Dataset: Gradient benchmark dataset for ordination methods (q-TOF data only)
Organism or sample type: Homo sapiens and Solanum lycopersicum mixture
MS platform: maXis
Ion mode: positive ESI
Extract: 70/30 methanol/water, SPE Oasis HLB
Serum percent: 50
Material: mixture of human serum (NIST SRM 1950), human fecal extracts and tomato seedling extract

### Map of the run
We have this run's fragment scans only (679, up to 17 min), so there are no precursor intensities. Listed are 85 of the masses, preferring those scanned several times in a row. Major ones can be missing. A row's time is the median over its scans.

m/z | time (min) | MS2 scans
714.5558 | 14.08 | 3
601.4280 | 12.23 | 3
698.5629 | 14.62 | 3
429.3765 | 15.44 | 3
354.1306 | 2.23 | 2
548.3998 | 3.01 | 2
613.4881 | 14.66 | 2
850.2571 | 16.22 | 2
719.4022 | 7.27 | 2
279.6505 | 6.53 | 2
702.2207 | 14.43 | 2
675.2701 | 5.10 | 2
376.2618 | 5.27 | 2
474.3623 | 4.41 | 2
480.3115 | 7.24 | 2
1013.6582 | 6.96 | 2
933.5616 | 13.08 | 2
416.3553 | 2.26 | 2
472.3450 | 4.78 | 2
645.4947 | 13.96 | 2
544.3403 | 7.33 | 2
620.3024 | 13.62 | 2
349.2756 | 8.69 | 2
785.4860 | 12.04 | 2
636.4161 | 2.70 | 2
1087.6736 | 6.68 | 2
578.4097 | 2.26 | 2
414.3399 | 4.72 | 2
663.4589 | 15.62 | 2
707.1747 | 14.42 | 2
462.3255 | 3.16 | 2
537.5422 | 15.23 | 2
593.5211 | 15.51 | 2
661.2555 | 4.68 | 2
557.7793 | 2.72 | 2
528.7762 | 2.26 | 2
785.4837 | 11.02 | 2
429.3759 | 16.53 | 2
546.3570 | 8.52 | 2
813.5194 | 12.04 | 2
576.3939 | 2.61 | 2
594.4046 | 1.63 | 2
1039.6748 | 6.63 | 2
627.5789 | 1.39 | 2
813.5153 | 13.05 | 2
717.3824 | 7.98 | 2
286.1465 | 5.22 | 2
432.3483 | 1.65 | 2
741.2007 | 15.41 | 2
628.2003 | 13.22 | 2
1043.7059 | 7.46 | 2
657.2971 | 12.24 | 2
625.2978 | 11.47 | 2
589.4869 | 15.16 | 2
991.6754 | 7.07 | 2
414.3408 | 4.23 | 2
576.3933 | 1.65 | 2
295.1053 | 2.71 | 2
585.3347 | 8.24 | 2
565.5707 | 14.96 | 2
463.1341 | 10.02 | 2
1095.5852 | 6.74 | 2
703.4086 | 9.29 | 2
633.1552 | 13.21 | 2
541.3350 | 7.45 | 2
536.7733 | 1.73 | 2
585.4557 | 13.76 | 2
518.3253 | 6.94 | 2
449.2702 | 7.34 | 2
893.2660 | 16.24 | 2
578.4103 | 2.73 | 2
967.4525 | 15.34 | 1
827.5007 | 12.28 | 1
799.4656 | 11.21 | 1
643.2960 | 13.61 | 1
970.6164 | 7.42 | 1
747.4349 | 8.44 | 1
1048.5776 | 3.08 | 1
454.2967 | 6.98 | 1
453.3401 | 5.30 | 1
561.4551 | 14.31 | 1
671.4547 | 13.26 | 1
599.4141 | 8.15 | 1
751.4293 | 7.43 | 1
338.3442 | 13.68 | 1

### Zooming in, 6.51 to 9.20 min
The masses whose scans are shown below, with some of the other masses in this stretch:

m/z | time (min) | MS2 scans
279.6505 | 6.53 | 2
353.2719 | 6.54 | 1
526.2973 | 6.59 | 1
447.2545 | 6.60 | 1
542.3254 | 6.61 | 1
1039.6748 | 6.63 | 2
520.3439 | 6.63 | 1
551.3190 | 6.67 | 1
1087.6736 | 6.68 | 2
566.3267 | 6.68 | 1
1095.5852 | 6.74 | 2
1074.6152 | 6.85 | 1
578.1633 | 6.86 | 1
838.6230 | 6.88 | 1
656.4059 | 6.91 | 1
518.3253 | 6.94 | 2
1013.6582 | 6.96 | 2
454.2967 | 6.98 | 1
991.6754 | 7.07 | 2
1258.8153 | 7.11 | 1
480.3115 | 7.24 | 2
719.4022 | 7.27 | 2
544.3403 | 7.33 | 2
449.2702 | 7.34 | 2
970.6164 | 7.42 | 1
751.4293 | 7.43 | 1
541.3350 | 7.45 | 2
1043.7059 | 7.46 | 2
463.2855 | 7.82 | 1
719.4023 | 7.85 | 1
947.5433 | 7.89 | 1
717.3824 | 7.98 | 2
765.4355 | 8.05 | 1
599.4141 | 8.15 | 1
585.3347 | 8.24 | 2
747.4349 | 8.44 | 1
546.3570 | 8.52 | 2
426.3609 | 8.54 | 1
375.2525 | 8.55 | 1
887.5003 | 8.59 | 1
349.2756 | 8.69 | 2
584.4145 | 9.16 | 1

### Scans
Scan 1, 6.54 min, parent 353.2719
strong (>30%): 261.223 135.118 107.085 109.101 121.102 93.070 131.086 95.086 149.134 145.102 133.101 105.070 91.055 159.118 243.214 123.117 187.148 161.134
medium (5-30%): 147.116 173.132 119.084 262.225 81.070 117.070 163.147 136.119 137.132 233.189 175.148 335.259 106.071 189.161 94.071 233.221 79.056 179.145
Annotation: Likely formula C21H36O4 ([M+H]+, ion C21H37O4+).
Annotated peaks: 81.070: C6H9+; 91.055: C7H7+; 93.070: C7H9+; 95.086: C7H11+; 105.070: C8H9+; 107.085: C8H11+; 109.101: C8H13+; 117.070: C9H9+; 121.102: C9H13+; 123.117: C9H15+; 131.086: C10H11+; 133.101: C10H13+; 135.118: C10H15+; 145.102: C11H13+; 147.116: C11H15+; 159.118: C12H15+; 175.148: C13H19+ (C8H18O4 lost); 187.148: C14H19+; 261.223: C18H29O+ (C3H8O3 lost); 335.259: C21H35O3+ (H2O lost)

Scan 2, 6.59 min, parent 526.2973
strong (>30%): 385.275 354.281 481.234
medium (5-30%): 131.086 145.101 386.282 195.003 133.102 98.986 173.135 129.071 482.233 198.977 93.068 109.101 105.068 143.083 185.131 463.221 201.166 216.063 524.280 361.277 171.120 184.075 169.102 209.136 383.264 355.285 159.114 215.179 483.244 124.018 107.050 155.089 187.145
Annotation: Tentative composition C27H45NO7P+. Likely class: Glycerophospholipids.
Annotated peaks: 107.050: C7H7O+; 109.101: C8H13+; 129.071: C10H9+; 131.086: C10H11+; 133.102: C10H13+; 145.101: C11H13+; 169.102: C13H13+; 184.075: C5H15NO4P+; 215.179: C16H23+; 216.063: C5H15NO6P+; 354.281: C24H36NO+ (C3H9O6P lost); 361.277: C26H35N+•; 385.275: C25H37O3+ (C2H8NO4P lost); 386.282: C21H41NO3P+ (C6H4O4 lost); 481.234: C25H38O7P+ (C2H7N lost); 482.233: C24H37NO7P+ (C3H8 lost)

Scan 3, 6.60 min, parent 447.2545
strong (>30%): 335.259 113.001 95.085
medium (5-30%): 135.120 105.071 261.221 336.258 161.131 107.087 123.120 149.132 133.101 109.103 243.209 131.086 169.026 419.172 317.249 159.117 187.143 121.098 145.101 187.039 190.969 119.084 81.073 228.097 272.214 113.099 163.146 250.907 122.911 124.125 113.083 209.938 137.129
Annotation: Likely formula C22H39O7P ([M+H]+, ion C22H40O7P+). A better scan would help confirm this.
Annotated peaks: 95.085: C7H11+; 105.071: C8H9+; 107.087: C8H11+; 131.086: C10H11+; 133.101: C10H13+; 145.101: C11H13+; 149.132: C11H17+; 159.117: C12H15+; 169.026: C4H10O5P+; 187.039: C11H7O3+; 317.249: C21H33O2+; 335.259: C21H35O3+ (CH5O4P lost)
Candidates for C22H39O7P [M+H]+, with the chance of each: CCC=CCC=CCC=CCCCCCCCC(=O)OCC(O)COP(=O)(O)OC (in silico): 18%; other: 82%

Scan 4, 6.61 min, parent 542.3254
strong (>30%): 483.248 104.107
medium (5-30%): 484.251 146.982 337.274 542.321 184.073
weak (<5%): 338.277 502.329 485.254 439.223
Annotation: The ion is C26H50NNaO7P+. Likely class: Glycerophospholipids.
Annotated peaks: 104.107: C5H14NO+; 146.982: C2H5NaO4P+; 337.274: C21H37O3+; 439.223: C21H37NaO6P+ (C5H13NO lost); 483.248: C23H41NaO7P+ (C3H9N lost); 542.321: precursor

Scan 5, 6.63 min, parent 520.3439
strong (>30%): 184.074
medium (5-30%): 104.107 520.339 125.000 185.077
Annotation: Lipid: LPC 18:2 (C26H50NO7P, [M+H]+).
Annotated peaks: 104.107: C5H14NO+; 125.000: C2H6O4P+; 184.074: C5H15NO4P+; 520.339: precursor

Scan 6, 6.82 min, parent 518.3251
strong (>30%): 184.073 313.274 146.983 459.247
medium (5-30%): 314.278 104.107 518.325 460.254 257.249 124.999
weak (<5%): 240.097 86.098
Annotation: The ion is C24H50NNaO7P+. Likely class: Glycerophospholipids.
Annotated peaks: 104.107: C5H14NO+; 146.983: C2H5NaO4P+; 257.249: C16H33O2+; 313.274: C19H37O3+; 459.247: C21H41NaO7P+ (C3H9N lost); 518.325: precursor

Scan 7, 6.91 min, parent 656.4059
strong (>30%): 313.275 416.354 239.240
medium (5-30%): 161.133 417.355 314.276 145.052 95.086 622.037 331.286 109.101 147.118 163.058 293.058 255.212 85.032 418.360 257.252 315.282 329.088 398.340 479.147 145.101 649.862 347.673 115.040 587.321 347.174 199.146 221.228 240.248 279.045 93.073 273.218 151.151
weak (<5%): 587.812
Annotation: Small ions: 161.133 C12H17+, 145.101 C11H13+, 109.101 C8H13+, 95.086 C7H11+.

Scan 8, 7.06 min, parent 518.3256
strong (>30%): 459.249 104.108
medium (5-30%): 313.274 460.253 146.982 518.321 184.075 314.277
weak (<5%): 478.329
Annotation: Tentative: LPC 16:0 (C24H50NO7P, [M+Na]+). The spectrum gives chain length, not branching or attachment site.
Annotated peaks: 104.108: C5H14NO+; 146.982: C2H5NaO4P+; 313.274: C19H37O3+; 459.249: C21H41NaO7P+ (C3H9N lost); 518.321: precursor

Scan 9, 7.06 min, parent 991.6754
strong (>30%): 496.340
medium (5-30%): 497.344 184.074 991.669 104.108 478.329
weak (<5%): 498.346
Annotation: The ion is C48H101N2O14P2+.
Annotated peaks: 104.108: C5H14NO+; 184.074: C5H15NO4P+; 478.329: C24H49NO6P+; 496.340: C24H51NO7P+; 991.669: precursor

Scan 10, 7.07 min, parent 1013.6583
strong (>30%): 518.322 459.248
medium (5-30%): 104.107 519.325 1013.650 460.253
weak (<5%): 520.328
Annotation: Elutes with scan 8, and together they fit one molecule, C24H50NO7P, as [M+Na]+ there and [2M+Na]+ here. So this ion is probably C48H100N2NaO14P2+.
Annotated peaks: 104.107: C5H14NO+; 1013.650: precursor

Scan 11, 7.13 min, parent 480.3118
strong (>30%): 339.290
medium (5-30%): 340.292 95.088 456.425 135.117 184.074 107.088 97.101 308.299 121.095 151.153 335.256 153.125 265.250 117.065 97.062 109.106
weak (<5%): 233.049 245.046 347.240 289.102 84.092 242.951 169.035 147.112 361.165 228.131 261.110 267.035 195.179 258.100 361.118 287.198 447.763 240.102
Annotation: The ion is C23H47NO7P+.
Annotated peaks: 97.101: C7H13+; 135.117: C10H15+; 184.074: C5H15NO4P+; 261.110: C8H22O7P+; 339.290: C21H39O3+ (C2H8NO4P lost)

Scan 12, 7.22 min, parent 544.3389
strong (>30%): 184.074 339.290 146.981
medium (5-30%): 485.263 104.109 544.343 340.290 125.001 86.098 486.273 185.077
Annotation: The ion is C26H52NNaO7P+.
Annotated peaks: 146.981: C2H5NaO4P+; 339.290: C21H39O3+; 485.263: C23H43NaO7P+ (C3H9N lost); 544.343: precursor

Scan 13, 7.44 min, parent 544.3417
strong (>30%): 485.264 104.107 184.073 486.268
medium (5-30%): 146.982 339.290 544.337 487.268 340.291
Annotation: Likely formula C26H52NO7P ([M+Na]+, ion C26H52NNaO7P+). Likely class: Glycerophospholipids.
Annotated peaks: 104.107: C5H14NO+; 146.982: C2H5NaO4P+; 339.290: C21H39O3+; 485.264: C23H43NaO7P+ (C3H9N lost); 544.337: precursor

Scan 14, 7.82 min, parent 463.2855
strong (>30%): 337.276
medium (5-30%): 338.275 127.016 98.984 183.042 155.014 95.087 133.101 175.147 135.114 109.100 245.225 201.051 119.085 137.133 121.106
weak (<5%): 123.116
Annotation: Tentatively CCCCCC=CCC=CCCCCCCCC(=O)OCC(O)COP(=O)(O)OCC or a related isomer (C23H43O7P, [M+H]+).
Annotated peaks: 95.087: C7H11+; 98.984: H4O4P+; 119.085: C9H11+; 127.016: C2H8O4P+; 133.101: C10H13+; 137.133: C10H17+; 183.042: C5H12O5P+; 337.276: C21H37O3+ (C2H7O4P lost)
Candidates for C23H43O7P [M+H]+, with the chance of each: CCCCCC=CCC=CCCCCCCCC(=O)OCC(O)COP(=O)(O)OCC: 23%; CCCCCC=CCC=CCCCCCCCC(=O)OC(CO)COP(=O)(O)OCC (in silico): 5%; other: 72%

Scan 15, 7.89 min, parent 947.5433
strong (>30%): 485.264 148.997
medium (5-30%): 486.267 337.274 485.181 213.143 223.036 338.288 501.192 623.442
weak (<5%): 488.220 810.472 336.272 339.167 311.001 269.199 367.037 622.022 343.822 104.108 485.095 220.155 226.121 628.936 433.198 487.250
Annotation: Comes out with scan 14, and the two masses fit one molecule, C23H43O7P, as [M+H]+ there and [2M+Na]+ here. So this ion is probably C46H86NaO14P2+.
Annotated peaks: 223.036: C5H13NaO6P+; 337.274: C21H37O3+; 339.167: C14H27O9+; 485.264: C23H43NaO7P+; 623.442: C34H65NaO6P+

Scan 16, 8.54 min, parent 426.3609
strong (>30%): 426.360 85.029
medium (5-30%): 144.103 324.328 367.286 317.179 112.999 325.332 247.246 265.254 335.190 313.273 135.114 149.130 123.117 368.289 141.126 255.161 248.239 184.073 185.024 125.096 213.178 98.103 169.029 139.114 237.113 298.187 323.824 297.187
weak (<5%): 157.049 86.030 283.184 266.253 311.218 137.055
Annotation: Lipid: CAR 18:1 (C25H47NO4, [M+H]+).
Annotated peaks: 85.029: C4H5O2+; 123.117: C9H15+; 125.096: C8H13O+; 144.103: C7H14NO2+; 157.049: C7H9O4+; 248.239: C17H30N+ (C8H18O4 lost); 265.254: C18H33O+ (C7H15NO3 lost); 313.273: C19H37O3+ (C6H11NO lost); 324.328: C21H42NO+ (C4H6O3 lost); 367.286: C22H39O4+ (C3H9N lost); 426.360: precursor

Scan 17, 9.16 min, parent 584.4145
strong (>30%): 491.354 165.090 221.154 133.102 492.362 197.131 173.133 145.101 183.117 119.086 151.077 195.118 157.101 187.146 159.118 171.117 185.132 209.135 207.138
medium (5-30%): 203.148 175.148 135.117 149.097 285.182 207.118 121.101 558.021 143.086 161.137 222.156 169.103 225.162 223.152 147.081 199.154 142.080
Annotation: Small ions: 173.133 C13H17+, 171.117 C13H15+, 159.118 C12H15+, 157.101 C12H13+, 151.077 C9H11O2+, 149.097 C10H13O+, 145.101 C11H13+, 143.086 C11H11+, 135.117 C10H15+, 133.102 C10H13+, 121.101 C9H13+, 119.086 C9H11+.

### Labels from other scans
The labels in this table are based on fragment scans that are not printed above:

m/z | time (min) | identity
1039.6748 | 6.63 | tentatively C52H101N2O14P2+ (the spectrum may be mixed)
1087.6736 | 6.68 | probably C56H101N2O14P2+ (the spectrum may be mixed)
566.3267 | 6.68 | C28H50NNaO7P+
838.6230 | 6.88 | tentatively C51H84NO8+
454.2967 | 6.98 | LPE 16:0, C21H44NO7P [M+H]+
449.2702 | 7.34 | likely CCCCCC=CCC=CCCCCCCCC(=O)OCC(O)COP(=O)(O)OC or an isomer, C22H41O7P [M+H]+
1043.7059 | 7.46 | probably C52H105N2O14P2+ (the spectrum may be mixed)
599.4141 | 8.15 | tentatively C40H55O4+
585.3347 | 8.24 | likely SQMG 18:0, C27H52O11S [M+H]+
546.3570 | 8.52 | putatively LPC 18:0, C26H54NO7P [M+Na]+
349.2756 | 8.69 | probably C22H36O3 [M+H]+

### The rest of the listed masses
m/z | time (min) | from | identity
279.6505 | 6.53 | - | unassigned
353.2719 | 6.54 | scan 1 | probably C21H36O4 [M+H]+
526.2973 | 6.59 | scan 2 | tentatively C27H45NO7P+
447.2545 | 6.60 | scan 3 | probably C22H39O7P [M+H]+
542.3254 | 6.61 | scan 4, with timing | probably [M+Na]+ of the molecule that gives 520.3439 (LPC 18:2)
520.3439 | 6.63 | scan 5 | LPC 18:2, C26H50NO7P [M+H]+
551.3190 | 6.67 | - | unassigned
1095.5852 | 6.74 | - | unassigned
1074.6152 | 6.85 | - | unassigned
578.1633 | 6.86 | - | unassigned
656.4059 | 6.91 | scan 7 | unassigned
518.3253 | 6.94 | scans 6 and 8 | tentatively LPC 16:0 or an isomer, C24H50NO7P [M+Na]+
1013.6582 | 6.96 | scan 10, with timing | probably [2M+Na]+ of the molecule that gives 518.3253 (tentatively LPC 16:0 or an isomer)
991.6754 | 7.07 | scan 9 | C48H101N2O14P2+
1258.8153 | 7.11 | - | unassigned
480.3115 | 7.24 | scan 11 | C23H47NO7P+
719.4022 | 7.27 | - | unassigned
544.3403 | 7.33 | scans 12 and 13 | probably C26H52NO7P [M+Na]+
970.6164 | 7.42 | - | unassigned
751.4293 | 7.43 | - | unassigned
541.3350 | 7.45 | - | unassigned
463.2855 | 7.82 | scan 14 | tentatively CCCCCC=CCC=CCCCCCCCC(=O)OCC(O)COP(=O)(O)OCC or an isomer, C23H43O7P [M+H]+
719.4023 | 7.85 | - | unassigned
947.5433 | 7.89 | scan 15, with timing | probably [2M+Na]+ of the molecule that gives 463.2855 (tentatively CCCCCC=CCC=CCCCCCCCC(=O)OCC(O)COP(=O)(O)OCC or an isomer)
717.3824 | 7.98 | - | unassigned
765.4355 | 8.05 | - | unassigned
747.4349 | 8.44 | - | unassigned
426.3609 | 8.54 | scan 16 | CAR 18:1, C25H47NO4 [M+H]+
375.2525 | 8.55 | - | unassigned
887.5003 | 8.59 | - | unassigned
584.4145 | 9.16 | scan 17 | unassigned

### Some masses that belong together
- At 6.63 min, 2 masses probably come from one molecule, LPC 18:2 (C26H50NO7P): 520.3439 [M+H]+ and 542.3254 [M+Na]+.
- At 6.94 min, 2 masses probably come from one molecule, tentatively LPC 16:0 or an isomer (C24H50NO7P): 518.3253 [M+Na]+ and 1013.6582 [2M+Na]+.
- At 7.82 min, 2 masses probably come from one molecule, tentatively CCCCCC=CCC=CCCCCCCCC(=O)OCC(O)COP(=O)(O)OCC or an isomer (C23H43O7P): 463.2855 [M+H]+ and 947.5433 [2M+Na]+.